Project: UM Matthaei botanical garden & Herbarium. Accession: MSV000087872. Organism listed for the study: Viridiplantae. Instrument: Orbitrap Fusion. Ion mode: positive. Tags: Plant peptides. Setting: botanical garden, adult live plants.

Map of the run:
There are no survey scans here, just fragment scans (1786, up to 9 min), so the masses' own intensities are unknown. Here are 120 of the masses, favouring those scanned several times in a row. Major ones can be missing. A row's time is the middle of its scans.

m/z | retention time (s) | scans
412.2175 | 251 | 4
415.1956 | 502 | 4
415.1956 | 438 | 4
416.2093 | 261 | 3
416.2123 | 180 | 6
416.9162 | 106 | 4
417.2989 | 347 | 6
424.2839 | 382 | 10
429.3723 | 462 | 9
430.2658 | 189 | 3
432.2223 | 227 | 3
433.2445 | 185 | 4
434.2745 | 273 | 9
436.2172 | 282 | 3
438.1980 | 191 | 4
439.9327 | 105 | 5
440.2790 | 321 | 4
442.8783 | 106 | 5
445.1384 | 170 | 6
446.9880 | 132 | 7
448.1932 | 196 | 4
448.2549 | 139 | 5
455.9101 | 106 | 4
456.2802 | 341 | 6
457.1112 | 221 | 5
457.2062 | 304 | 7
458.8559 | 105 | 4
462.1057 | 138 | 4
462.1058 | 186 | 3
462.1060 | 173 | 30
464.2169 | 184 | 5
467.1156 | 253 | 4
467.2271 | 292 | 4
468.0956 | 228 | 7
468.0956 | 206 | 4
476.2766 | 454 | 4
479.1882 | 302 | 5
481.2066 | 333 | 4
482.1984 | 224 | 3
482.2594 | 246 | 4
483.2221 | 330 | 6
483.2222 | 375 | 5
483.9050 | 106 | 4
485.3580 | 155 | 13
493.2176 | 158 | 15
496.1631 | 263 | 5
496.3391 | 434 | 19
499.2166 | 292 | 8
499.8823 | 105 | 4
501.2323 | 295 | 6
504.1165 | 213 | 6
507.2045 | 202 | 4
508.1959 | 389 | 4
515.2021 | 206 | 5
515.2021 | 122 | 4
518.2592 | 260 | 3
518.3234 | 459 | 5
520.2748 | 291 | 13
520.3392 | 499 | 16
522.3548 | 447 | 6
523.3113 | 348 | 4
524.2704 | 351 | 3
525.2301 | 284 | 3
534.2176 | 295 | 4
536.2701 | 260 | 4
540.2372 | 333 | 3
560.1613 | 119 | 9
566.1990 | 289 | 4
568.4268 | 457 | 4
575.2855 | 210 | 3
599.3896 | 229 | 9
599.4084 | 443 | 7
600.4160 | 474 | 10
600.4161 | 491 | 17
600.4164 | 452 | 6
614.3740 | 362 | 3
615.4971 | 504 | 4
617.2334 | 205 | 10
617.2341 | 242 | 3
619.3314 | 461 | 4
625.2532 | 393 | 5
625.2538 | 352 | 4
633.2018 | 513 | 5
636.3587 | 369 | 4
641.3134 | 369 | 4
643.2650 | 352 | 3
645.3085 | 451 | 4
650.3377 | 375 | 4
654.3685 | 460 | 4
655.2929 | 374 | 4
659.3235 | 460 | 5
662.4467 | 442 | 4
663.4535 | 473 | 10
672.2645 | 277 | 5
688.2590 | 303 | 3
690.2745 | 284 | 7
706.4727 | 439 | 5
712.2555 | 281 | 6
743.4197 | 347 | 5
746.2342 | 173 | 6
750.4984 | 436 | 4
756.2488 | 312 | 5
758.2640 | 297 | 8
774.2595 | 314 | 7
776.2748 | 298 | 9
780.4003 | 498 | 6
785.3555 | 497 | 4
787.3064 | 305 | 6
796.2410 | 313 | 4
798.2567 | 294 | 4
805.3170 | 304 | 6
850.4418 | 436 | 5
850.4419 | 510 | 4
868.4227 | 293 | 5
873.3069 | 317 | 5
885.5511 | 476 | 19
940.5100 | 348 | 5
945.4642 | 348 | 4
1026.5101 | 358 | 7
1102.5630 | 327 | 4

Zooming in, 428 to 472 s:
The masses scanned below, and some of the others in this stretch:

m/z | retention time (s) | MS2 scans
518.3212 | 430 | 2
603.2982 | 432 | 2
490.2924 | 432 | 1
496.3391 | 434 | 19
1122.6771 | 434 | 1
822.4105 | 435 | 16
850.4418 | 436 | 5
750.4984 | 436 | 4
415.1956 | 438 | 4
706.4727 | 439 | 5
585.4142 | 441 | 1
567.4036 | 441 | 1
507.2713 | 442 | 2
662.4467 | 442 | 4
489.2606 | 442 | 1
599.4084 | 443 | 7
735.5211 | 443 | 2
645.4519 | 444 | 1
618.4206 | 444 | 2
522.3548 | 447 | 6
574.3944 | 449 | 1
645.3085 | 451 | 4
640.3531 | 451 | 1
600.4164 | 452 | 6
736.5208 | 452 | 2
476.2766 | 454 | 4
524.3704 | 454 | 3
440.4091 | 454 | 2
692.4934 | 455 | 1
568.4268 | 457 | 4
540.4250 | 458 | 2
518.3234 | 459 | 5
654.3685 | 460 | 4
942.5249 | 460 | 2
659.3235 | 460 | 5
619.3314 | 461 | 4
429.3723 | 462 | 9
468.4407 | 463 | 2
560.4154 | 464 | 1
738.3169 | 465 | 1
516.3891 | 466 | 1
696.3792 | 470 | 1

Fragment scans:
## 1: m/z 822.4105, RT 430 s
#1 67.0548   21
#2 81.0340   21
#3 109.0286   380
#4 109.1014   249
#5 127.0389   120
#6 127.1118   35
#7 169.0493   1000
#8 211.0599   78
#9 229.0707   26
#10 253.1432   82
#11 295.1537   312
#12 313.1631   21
C38H64NO18+; most likely C38H60O18 as [M+NH4]+. No structure assigned. Confidence 0.93.
Peak formulas, by exact mass: 295.1537 C16H23O5+; 253.1432 C14H21O4+; 211.0599 C10H11O5+; 169.0493 C8H9O4+; 127.0389 C6H7O3+; 109.1014 C8H13+; 109.0286 C6H5O2+

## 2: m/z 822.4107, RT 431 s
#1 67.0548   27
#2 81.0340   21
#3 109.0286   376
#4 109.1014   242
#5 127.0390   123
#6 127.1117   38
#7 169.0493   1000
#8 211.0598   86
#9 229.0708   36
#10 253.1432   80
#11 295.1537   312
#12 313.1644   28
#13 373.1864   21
C38H64NO18+; most likely C38H60O18 as [M+NH4]+. No structure assigned. Confidence 0.93.
Peak formulas, by exact mass: 295.1537 C16H23O5+; 253.1432 C14H21O4+; 211.0598 C10H11O5+; 169.0493 C8H9O4+; 127.0390 C6H7O3+; 109.1014 C8H13+; 109.0286 C6H5O2+

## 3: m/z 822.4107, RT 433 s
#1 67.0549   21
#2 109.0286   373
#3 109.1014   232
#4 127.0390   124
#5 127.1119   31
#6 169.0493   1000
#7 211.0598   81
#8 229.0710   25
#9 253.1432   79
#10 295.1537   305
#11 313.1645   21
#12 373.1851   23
C38H64NO18+; most likely C38H60O18 as [M+NH4]+. No structure assigned. Confidence 0.93.
Peak formulas, by exact mass: 295.1537 C16H23O5+; 253.1432 C14H21O4+; 211.0598 C10H11O5+; 169.0493 C8H9O4+; 127.0390 C6H7O3+; 109.1014 C8H13+; 109.0286 C6H5O2+

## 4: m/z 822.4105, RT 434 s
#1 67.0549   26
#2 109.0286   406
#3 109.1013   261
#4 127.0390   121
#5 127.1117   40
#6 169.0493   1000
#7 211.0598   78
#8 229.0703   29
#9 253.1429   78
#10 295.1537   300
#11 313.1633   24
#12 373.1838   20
C38H64NO18+; most likely C38H60O18 as [M+NH4]+. No structure assigned. Confidence 0.93.
Peak formulas, by exact mass: 295.1537 C16H23O5+; 253.1429 C14H21O4+; 211.0598 C10H11O5+; 169.0493 C8H9O4+; 127.0390 C6H7O3+; 109.1013 C8H13+; 109.0286 C6H5O2+

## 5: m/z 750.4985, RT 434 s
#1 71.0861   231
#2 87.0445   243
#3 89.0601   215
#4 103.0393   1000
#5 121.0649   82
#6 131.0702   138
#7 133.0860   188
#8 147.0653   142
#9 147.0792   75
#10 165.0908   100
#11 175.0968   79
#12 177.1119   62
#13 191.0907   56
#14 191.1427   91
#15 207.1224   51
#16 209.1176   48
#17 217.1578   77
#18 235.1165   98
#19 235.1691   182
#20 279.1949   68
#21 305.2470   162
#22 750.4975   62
C38H72NO13+; most likely C38H68O13 as [M+NH4]+. No structure assigned. Confidence 0.97.
Ranked candidates for C38H68O13 [M+NH4]+: 15% CCC(C)(C)c1ccc(OCCOCCOCCOCCOCCOCCOCCOCCOCCOCCOCC(=O)O)c(C(C)(C)CC)c1 (in silico); 85% none of these
Peak formulas, by exact mass: 750.4975 C38H72NO13+ (precursor); 305.2470 C20H33O2+; 279.1949 C17H27O3+; 235.1691 C15H23O2+; 217.1578 C15H21O+; 209.1176 C12H17O3+; 207.1224 C9H19O5+; 191.1427 C13H19O+; 191.0907 C8H15O5+; 177.1119 C8H17O4+; 175.0968 C8H15O4+; 165.0908 C10H13O2+; 147.0653 C6H11O4+; 133.0860 C6H13O3+; 131.0702 C6H11O3+; 121.0649 C8H9O+; 103.0393 C4H7O3+; 89.0601 C4H9O2+; 87.0445 C4H7O2+; 71.0861 C5H11+

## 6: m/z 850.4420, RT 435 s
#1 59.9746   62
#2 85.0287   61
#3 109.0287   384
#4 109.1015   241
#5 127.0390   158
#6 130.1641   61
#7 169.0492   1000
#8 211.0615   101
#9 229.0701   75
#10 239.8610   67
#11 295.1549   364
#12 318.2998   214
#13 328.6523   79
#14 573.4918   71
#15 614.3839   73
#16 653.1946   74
Ion formula C40H68NO18+; adduct and structure open. Confidence 0.96.
Peak formulas, by exact mass: 318.2998 C18H40NO3+; 295.1549 C16H23O5+; 229.0701 C10H13O6+; 169.0492 C8H9O4+; 127.0390 C6H7O3+; 109.1015 C8H13+; 109.0287 C6H5O2+; 85.0287 C4H5O2+

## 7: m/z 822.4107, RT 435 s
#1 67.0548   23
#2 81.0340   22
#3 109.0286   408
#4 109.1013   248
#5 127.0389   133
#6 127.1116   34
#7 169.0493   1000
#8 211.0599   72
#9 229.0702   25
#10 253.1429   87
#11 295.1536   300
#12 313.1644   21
C38H64NO18+; most likely C38H60O18 as [M+NH4]+. No structure assigned. Confidence 0.93.
Peak formulas, by exact mass: 295.1536 C16H23O5+; 253.1429 C14H21O4+; 211.0599 C10H11O5+; 169.0493 C8H9O4+; 127.0389 C6H7O3+; 109.1013 C8H13+; 109.0286 C6H5O2+

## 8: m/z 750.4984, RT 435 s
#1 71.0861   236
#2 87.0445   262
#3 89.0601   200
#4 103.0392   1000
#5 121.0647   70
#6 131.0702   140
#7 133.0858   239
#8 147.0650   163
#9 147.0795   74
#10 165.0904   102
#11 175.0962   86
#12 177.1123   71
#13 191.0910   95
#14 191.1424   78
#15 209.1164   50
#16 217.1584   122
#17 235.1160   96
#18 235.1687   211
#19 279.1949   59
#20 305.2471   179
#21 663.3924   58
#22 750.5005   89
C38H72NO13+; most likely C38H68O13 as [M+NH4]+. No structure assigned. Confidence 0.97.
Ranked candidates for C38H68O13 [M+NH4]+: 15% CCC(C)(C)c1ccc(OCCOCCOCCOCCOCCOCCOCCOCCOCCOCCOCC(=O)O)c(C(C)(C)CC)c1 (in silico); 85% none of these
Peak formulas, by exact mass: 750.5005 C38H72NO13+ (precursor); 305.2471 C20H33O2+; 279.1949 C17H27O3+; 235.1687 C15H23O2+; 217.1584 C15H21O+; 209.1164 C12H17O3+; 191.1424 C13H19O+; 191.0910 C8H15O5+; 177.1123 C8H17O4+; 175.0962 C8H15O4+; 165.0904 C10H13O2+; 147.0795 C10H11O+; 147.0650 C6H11O4+; 133.0858 C6H13O3+; 131.0702 C6H11O3+; 121.0647 C8H9O+; 103.0392 C4H7O3+; 89.0601 C4H9O2+; 87.0445 C4H7O2+; 71.0861 C5H11+

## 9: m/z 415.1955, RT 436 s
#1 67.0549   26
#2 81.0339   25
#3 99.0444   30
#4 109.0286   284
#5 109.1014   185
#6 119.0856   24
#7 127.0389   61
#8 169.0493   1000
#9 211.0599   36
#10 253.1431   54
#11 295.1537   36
Ion formula C20H31O9+; adduct and structure open. Confidence 0.99.
Peak formulas, by exact mass: 253.1431 C14H21O4+; 169.0493 C8H9O4+; 127.0389 C6H7O3+; 109.1014 C8H13+; 109.0286 C6H5O2+

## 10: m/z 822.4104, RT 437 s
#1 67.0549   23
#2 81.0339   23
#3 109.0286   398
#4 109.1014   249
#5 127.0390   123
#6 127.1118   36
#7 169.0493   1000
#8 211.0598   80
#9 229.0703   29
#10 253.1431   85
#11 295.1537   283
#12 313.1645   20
C38H64NO18+; most likely C38H60O18 as [M+NH4]+. No structure assigned. Confidence 0.93.
Peak formulas, by exact mass: 295.1537 C16H23O5+; 253.1431 C14H21O4+; 211.0598 C10H11O5+; 169.0493 C8H9O4+; 127.0390 C6H7O3+; 109.1014 C8H13+; 109.0286 C6H5O2+

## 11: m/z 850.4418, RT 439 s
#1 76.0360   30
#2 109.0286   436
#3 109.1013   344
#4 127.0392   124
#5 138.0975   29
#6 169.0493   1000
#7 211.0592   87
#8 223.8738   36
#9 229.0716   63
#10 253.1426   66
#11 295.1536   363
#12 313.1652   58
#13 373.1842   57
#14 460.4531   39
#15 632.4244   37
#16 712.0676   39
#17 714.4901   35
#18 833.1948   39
C40H68NO18+; most likely C40H64O18 as [M+NH4]+. No structure assigned. Confidence 0.88.
Peak formulas, by exact mass: 313.1652 C16H25O6+; 295.1536 C16H23O5+; 253.1426 C14H21O4+; 229.0716 C10H13O6+; 211.0592 C10H11O5+; 169.0493 C8H9O4+; 127.0392 C6H7O3+; 109.1013 C8H13+; 109.0286 C6H5O2+

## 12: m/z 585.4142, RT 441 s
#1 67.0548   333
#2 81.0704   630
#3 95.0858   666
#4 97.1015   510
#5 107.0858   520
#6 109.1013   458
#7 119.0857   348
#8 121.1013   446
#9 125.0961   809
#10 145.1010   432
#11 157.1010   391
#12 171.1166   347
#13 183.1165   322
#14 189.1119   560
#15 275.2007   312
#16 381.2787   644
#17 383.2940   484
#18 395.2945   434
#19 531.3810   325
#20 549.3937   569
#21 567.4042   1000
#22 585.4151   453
Ion formula C36H57O6+; adduct and structure open. Confidence 0.94.
Peak formulas, by exact mass: 585.4151 C36H57O6+ (precursor); 567.4042 C36H55O5+; 549.3937 C36H53O4+; 395.2945 C27H39O2+; 383.2940 C26H39O2+; 381.2787 C26H37O2+; 275.2007 C18H27O2+; 189.1119 C9H17O4+; 183.1165 C14H15+; 171.1166 C13H15+; 157.1010 C12H13+; 145.1010 C11H13+; 125.0961 C8H13O+; 121.1013 C9H13+; 119.0857 C9H11+; 109.1013 C8H13+; 107.0858 C8H11+; 97.1015 C7H13+; 95.0858 C7H11+; 81.0704 C6H9+; 67.0548 C5H7+

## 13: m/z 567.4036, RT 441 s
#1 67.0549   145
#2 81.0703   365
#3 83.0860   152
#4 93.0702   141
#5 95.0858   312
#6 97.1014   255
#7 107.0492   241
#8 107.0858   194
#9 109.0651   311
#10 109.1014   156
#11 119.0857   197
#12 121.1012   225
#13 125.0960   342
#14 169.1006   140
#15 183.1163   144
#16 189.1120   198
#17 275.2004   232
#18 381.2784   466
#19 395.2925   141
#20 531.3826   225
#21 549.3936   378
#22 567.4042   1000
Ion formula C36H55O5+; adduct and structure open. Confidence 0.99.
Peak formulas, by exact mass: 567.4042 C36H55O5+ (precursor); 549.3936 C36H53O4+; 531.3826 C36H51O3+; 381.2784 C26H37O2+; 275.2004 C18H27O2+; 189.1120 C9H17O4+; 183.1163 C14H15+; 169.1006 C13H13+; 125.0960 C8H13O+; 121.1012 C9H13+; 119.0857 C9H11+; 109.1014 C8H13+; 109.0651 C7H9O+; 107.0858 C8H11+; 107.0492 C7H7O+; 97.1014 C7H13+; 95.0858 C7H11+; 93.0702 C7H9+; 83.0860 C6H11+; 81.0703 C6H9+; 67.0549 C5H7+

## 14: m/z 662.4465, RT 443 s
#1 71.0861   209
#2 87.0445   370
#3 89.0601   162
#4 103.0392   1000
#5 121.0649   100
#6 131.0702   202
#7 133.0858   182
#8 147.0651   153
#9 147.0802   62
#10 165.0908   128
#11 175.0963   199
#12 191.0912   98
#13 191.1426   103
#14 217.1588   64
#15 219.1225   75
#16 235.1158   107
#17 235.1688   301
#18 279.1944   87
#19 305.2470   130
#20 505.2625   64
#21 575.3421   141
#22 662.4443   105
C34H64NO11+; most likely C34H60O11 as [M+NH4]+. No structure assigned. Confidence 0.99. Class: Benzene and substituted derivatives.
Ranked candidates for C34H60O11 [M+NH4]+: 20% CCC(C)(C)c1ccc(OCCOCCOCCOCCOCCOCCOCCOCCOCC(=O)O)c(C(C)(C)CC)c1 (in silico); 80% none of these
Peak formulas, by exact mass: 662.4443 C34H64NO11+ (precursor); 575.3421 C29H51O11+; 305.2470 C20H33O2+; 235.1688 C15H23O2+; 219.1225 C10H19O5+; 217.1588 C15H21O+; 191.1426 C13H19O+; 191.0912 C8H15O5+; 175.0963 C8H15O4+; 165.0908 C10H13O2+; 147.0802 C10H11O+; 147.0651 C6H11O4+; 133.0858 C6H13O3+; 131.0702 C6H11O3+; 121.0649 C8H9O+; 103.0392 C4H7O3+; 89.0601 C4H9O2+; 87.0445 C4H7O2+; 71.0861 C5H11+

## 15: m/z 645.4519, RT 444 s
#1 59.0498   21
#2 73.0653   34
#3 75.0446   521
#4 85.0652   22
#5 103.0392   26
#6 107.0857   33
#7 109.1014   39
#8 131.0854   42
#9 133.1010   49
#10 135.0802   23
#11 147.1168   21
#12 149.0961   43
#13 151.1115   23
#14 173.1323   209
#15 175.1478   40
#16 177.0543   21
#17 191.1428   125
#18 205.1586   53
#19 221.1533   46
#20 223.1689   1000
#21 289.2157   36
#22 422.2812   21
Tentative formulas, best first: C42H61O5+ 0.23. Small ions: 173.1323 C13H17+, 75.0446 C3H7O2+.

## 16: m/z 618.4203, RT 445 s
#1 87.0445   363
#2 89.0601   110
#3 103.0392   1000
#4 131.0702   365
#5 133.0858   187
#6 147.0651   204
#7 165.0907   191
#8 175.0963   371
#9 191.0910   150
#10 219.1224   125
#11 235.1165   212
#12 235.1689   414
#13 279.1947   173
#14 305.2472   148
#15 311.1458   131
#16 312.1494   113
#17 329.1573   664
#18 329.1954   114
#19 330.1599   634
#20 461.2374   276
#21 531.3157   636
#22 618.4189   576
C32H60NO10+; most likely C32H56O10 as [M+NH4]+. No structure assigned. Confidence 0.90. Class: Benzene and substituted derivatives.
Ranked candidates for C32H56O10 [M+NH4]+: 11% CCC(C)(C)c1ccc(OCCOCCOCCOCCOCCOCCOCCOCC(=O)O)c(C(C)(C)CC)c1 (in silico); 89% none of these
Peak formulas, by exact mass: 618.4189 C32H60NO10+ (precursor); 531.3157 C27H47O10+; 461.2374 C22H37O10+; 329.1954 C17H29O6+; 305.2472 C20H33O2+; 279.1947 C17H27O3+; 235.1689 C15H23O2+; 219.1224 C10H19O5+; 191.0910 C8H15O5+; 175.0963 C8H15O4+; 165.0907 C10H13O2+; 147.0651 C6H11O4+; 133.0858 C6H13O3+; 131.0702 C6H11O3+; 103.0392 C4H7O3+; 89.0601 C4H9O2+; 87.0445 C4H7O2+

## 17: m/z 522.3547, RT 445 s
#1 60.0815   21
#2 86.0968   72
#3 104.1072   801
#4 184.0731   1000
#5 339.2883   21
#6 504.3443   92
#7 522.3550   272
Level 3: LPC 18:1 | C26H52NO7P | [M+H]+. The chain is known only by its carbons and double bonds.
Peak formulas, by exact mass: 522.3550 C26H53NO7P+ (precursor); 504.3443 C26H51NO6P+; 184.0731 C5H15NO4P+; 104.1072 C5H14NO+; 86.0968 C5H12N+

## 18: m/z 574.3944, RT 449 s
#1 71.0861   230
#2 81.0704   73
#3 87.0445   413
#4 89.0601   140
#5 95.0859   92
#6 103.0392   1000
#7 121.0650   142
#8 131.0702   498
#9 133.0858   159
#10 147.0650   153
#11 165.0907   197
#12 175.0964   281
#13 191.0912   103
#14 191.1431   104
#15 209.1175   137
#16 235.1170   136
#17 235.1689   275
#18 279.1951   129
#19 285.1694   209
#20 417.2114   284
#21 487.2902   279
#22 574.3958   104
C30H56NO9+; most likely C30H52O9 as [M+NH4]+. No structure assigned. Confidence 0.89.
Peak formulas, by exact mass: 574.3958 C30H56NO9+ (precursor); 487.2902 C25H43O9+; 417.2114 C20H33O9+; 285.1694 C15H25O5+; 279.1951 C17H27O3+; 235.1689 C15H23O2+; 235.1170 C10H19O6+; 209.1175 C12H17O3+; 191.1431 C13H19O+; 191.0912 C8H15O5+; 175.0964 C8H15O4+; 165.0907 C10H13O2+; 147.0650 C6H11O4+; 133.0858 C6H13O3+; 131.0702 C6H11O3+; 121.0650 C8H9O+; 103.0392 C4H7O3+; 95.0859 C7H11+; 89.0601 C4H9O2+; 87.0445 C4H7O2+; 81.0704 C6H9+; 71.0861 C5H11+

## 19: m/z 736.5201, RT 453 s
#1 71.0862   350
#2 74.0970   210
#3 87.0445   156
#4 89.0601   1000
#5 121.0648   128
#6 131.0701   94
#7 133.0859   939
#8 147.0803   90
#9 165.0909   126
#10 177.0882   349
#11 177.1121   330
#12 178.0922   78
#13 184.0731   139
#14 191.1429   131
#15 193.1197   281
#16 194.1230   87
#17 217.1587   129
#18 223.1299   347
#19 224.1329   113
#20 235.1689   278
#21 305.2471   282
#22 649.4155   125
Small ions: 133.0859 C6H13O3+, 131.0701 C6H11O3+, 121.0648 C8H9O+, 89.0601 C4H9O2+, 87.0445 C4H7O2+. Often a marker: 133.0859 (polyethylene glycol unit), 89.0601 (polyethylene glycol unit); isomers are possible.

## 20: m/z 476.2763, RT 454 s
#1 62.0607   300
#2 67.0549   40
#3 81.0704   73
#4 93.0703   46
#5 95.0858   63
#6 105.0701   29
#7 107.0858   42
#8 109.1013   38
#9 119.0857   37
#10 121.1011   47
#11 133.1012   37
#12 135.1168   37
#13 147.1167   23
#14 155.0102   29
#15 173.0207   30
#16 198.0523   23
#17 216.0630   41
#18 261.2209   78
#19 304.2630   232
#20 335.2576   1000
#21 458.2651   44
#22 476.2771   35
Fragments are those of a lysophosphatidylethanolamine. Mass fits LPE 18:3, C23H42NO7P, as [M+H]+. The chain is known only by its carbons and double bonds.
Peak formulas, by exact mass: 476.2771 C23H43NO7P+ (precursor); 458.2651 C23H41NO6P+; 335.2576 C21H35O3+; 304.2630 C20H34NO+; 261.2209 C18H29O+; 216.0630 C5H15NO6P+; 121.1011 C9H13+; 107.0858 C8H11+; 95.0858 C7H11+; 93.0703 C7H9+; 81.0704 C6H9+; 62.0607 C2H8NO+

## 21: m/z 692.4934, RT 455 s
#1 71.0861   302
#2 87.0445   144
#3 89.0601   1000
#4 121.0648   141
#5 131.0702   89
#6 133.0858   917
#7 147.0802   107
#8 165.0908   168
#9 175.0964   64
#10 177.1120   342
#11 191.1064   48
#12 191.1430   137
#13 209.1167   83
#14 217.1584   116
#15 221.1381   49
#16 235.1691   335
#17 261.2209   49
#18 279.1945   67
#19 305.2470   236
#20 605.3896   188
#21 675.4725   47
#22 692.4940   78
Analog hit: Nonoxynol-9 | CCCCCCCCCc1ccc(OCCOCCOCCOCCOCCOCCOCCOCCOCCO)cc1 | [M+NH4]+ | delta +58.0419 | +C3H6O. Ion C36H70NO11+, neutral C36H66O11. The link is tentative.
Peak formulas, by exact mass: 692.4940 C36H70NO11+ (precursor); 305.2470 C20H33O2+; 221.1381 C10H21O5+; 209.1167 C12H17O3+; 191.1064 C12H15O2+; 177.1120 C8H17O4+; 175.0964 C8H15O4+; 165.0908 C10H13O2+; 147.0802 C10H11O+; 133.0858 C6H13O3+; 131.0702 C6H11O3+; 121.0648 C8H9O+; 89.0601 C4H9O2+; 87.0445 C4H7O2+; 71.0861 C5H11+

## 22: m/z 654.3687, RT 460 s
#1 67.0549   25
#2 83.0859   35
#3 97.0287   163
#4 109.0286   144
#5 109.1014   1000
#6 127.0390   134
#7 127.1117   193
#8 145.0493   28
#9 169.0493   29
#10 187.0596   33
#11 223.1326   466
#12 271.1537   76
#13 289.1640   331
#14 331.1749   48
[M+NH4]+ of C30H52O14; a weak lead is CCC(C)CCCC(=O)OC1C(OC2(CO)OC(COC(C)=O)C(O)C2O)OC(CO)C(O)C1OC(=O)CCCC(C)CC or something close to it. Confidence 0.52. Class: Saccharolipids.
Ranked candidates for C30H52O14 [M+NH4]+: 13% CCC(C)CCCC(=O)OC1C(OC2(CO)OC(COC(C)=O)C(O)C2O)OC(CO)C(O)C1OC(=O)CCCC(C)CC; 87% none of these
Peak formulas, by exact mass: 331.1749 C16H27O7+; 289.1640 C14H25O6+; 271.1537 C14H23O5+; 223.1326 C13H19O3+; 127.1117 C8H15O+; 127.0390 C6H7O3+; 109.1014 C8H13+; 109.0286 C6H5O2+; 97.0287 C5H5O2+

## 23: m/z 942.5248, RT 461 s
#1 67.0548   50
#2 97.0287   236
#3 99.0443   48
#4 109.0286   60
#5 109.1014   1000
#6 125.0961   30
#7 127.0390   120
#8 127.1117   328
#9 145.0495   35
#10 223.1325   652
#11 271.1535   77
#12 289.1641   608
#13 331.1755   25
C44H80NO20+; most likely C44H76O20 as [M+NH4]+. No structure assigned. Confidence 0.99.
Peak formulas, by exact mass: 289.1641 C14H25O6+; 271.1535 C14H23O5+; 223.1325 C13H19O3+; 127.1117 C8H15O+; 127.0390 C6H7O3+; 109.1014 C8H13+; 109.0286 C6H5O2+; 99.0443 C5H7O2+; 97.0287 C5H5O2+; 67.0548 C5H7+

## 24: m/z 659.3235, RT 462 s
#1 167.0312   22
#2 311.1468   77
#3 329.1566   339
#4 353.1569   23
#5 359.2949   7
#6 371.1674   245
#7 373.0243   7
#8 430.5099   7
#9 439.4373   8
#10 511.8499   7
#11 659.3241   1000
Comes out with scan 22, and the two masses fit one molecule, C30H52O14, as [M+NH4]+ there and [M+Na]+ here. The ion is then C30H52NaO14+.
Peak formulas, by exact mass: 659.3241 C30H52NaO14+ (precursor); 371.1674 C16H28NaO8+; 353.1569 C16H26NaO7+; 329.1566 C14H26NaO7+; 311.1468 C14H24NaO6+; 167.0312 C6H8NaO4+

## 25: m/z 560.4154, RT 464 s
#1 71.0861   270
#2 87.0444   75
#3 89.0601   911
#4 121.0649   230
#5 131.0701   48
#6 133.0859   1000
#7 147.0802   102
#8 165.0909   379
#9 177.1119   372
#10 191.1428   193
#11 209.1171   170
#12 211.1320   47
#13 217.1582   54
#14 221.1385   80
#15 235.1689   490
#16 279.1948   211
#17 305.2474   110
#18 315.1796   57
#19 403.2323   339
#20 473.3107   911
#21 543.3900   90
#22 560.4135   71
C30H58NO8+; most likely C30H54O8 as [M+NH4]+. No structure assigned. Confidence 0.99. Class: Benzene and substituted derivatives.
Ranked candidates for C30H54O8 [M+NH4]+: 18% CCC(C)(C)c1ccc(OCCOCCOCCOCCOCCOCCOCCO)c(C(C)(C)CC)c1 (in silico); 82% none of these
Peak formulas, by exact mass: 560.4135 C30H58NO8+ (precursor); 543.3900 C30H55O8+; 473.3107 C25H45O8+; 403.2323 C20H35O8+; 315.1796 C16H27O6+; 305.2474 C20H33O2+; 279.1948 C17H27O3+; 235.1689 C15H23O2+; 217.1582 C15H21O+; 211.1320 C12H19O3+; 209.1171 C12H17O3+; 191.1428 C13H19O+; 165.0909 C10H13O2+; 147.0802 C10H11O+; 131.0701 C6H11O3+; 121.0649 C8H9O+; 87.0444 C4H7O2+; 71.0861 C5H11+

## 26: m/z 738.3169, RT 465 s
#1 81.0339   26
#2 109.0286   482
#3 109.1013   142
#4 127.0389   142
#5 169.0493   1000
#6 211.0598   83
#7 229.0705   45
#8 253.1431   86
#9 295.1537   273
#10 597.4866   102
C32H52NO18+; most likely C32H48O18 as [M+NH4]+. No structure assigned. Confidence 0.99.
Peak formulas, by exact mass: 295.1537 C16H23O5+; 253.1431 C14H21O4+; 229.0705 C10H13O6+; 211.0598 C10H11O5+; 169.0493 C8H9O4+; 127.0389 C6H7O3+; 109.1013 C8H13+; 109.0286 C6H5O2+

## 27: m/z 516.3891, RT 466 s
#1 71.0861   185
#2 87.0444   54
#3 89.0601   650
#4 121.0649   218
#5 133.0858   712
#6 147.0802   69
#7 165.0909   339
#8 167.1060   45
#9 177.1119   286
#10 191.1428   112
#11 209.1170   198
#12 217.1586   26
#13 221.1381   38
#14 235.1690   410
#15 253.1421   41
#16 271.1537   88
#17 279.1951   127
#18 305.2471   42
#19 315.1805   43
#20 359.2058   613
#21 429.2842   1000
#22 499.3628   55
Ion formula C28H54NO7+; adduct and structure open. Confidence 1.00.
Peak formulas, by exact mass: 499.3628 C28H51O7+; 429.2842 C23H41O7+; 359.2058 C18H31O7+; 315.1805 C16H27O6+; 279.1951 C17H27O3+; 271.1537 C14H23O5+; 235.1690 C15H23O2+; 209.1170 C12H17O3+; 191.1428 C13H19O+; 167.1060 C10H15O2+; 165.0909 C10H13O2+; 147.0802 C10H11O+; 121.0649 C8H9O+; 87.0444 C4H7O2+; 71.0861 C5H11+

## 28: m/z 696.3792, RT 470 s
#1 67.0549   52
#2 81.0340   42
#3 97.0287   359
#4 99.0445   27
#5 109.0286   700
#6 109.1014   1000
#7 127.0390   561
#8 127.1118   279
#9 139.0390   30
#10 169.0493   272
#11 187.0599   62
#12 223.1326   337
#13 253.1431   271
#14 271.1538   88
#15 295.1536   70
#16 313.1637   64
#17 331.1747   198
C32H58NO15+; most likely C32H54O15 as [M+NH4]+. No structure assigned. Confidence 1.00.
Ranked candidates for C32H54O15 [M+NH4]+: 8% CCC(C)CCCC(=O)OC1C(COC(C)=O)OC(OCC2(O)OC(CO)C(OC(C)=O)C2OC(=O)CCCC(C)CC)C(O)C1O; 5% CC(=O)OCC1OC(OCC2(O)OC(CO)C(OC(C)=O)C2OC(=O)CCCCC(C)C)C(O)C(O)C1OC(=O)CCCCC(C)C; 87% none of these
Peak formulas, by exact mass: 331.1747 C16H27O7+; 313.1637 C16H25O6+; 295.1536 C16H23O5+; 271.1538 C14H23O5+; 253.1431 C14H21O4+; 223.1326 C13H19O3+; 187.0599 C8H11O5+; 169.0493 C8H9O4+; 127.1118 C8H15O+; 127.0390 C6H7O3+; 109.1014 C8H13+; 109.0286 C6H5O2+; 97.0287 C5H5O2+; 81.0340 C5H5O+; 67.0549 C5H7+

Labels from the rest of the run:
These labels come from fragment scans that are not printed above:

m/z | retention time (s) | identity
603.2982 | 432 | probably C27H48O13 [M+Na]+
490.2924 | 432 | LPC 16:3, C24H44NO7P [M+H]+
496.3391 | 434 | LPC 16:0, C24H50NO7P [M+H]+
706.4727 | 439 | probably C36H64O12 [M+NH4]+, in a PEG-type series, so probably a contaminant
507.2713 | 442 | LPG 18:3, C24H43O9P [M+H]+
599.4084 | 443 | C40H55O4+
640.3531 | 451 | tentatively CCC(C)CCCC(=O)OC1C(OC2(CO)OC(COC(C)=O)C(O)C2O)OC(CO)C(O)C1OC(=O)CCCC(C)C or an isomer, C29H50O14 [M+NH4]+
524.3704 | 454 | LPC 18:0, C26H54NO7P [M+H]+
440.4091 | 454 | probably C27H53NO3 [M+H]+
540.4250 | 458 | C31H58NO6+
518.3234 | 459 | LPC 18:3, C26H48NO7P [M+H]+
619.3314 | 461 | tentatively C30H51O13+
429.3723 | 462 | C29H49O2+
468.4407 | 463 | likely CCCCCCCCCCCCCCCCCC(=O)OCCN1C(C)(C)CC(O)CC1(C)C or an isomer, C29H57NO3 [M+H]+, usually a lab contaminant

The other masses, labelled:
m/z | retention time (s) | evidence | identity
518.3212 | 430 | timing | probably [M+Na]+ of the molecule that gives 496.3391 (LPC 16:0)
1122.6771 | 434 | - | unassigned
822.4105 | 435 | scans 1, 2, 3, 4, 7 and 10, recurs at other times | probably C38H60O18 [M+NH4]+ (perhaps background, or a peak's tail)
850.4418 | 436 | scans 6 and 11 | probably C40H64O18 [M+NH4]+
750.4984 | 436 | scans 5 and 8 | probably C38H68O13 [M+NH4]+, in a PEG-type series, so probably a contaminant
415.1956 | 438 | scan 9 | C20H31O9+
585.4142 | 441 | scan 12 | C36H57O6+
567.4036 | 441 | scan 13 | C36H55O5+
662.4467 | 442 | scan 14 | probably C34H60O11 [M+NH4]+, in a PEG-type series, so probably a contaminant
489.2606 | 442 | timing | probably [M+H-H2O]+ of the molecule that gives 507.2713 (LPG 18:3)
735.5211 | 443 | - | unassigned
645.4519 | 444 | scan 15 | unassigned
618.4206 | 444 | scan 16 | probably C32H56O10 [M+NH4]+, in a PEG-type series, so probably a contaminant
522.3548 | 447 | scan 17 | LPC 18:1, C26H52NO7P [M+H]+
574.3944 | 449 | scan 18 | probably C30H52O9 [M+NH4]+, in a PEG-type series, so probably a contaminant
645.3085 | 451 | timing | probably [M+Na]+ of the molecule that gives 640.3531 (C29H50O14)
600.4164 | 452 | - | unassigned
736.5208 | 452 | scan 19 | unassigned
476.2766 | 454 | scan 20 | LPE 18:3, C23H42NO7P [M+H]+
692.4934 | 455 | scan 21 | probably C36H66O11 [M+NH4]+
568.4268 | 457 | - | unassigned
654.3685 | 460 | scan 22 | tentatively CCC(C)CCCC(=O)OC1C(OC2(CO)OC(COC(C)=O)C(O)C2O)OC(CO)C(O)C1OC(=O)CCCC(C)CC or an isomer, C30H52O14 [M+NH4]+
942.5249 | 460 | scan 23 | probably C44H76O20 [M+NH4]+
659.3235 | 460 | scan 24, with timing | probably [M+Na]+ of the molecule that gives 654.3685 (C30H52O14)
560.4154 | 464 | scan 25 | probably C30H54O8 [M+NH4]+
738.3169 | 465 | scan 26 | probably C32H48O18 [M+NH4]+
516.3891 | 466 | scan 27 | C28H54NO7+
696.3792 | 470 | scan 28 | probably C32H54O15 [M+NH4]+

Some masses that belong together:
- At 434 s, 2 masses probably come from one molecule, LPC 16:0 (C24H50NO7P): 496.3391 [M+H]+ and 518.3212 [M+Na]+.
- At 442 s, 2 masses probably come from one molecule, LPG 18:3 (C24H43O9P): 507.2713 [M+H]+ and 489.2606 [M+H-H2O]+.
- At 451 s, 2 masses probably come from one molecule, tentatively CCC(C)CCCC(=O)OC1C(OC2(CO)OC(COC(C)=O)C(O)C2O)OC(CO)C(O)C1OC(=O)CCCC(C)C or an isomer (C29H50O14): 640.3531 [M+NH4]+ and 645.3085 [M+Na]+.
- At 460 s, 2 masses probably come from one molecule, tentatively CCC(C)CCCC(=O)OC1C(OC2(CO)OC(COC(C)=O)C(O)C2O)OC(CO)C(O)C1OC(=O)CCCC(C)CC or an isomer (C30H52O14): 654.3685 [M+NH4]+ and 659.3235 [M+Na]+.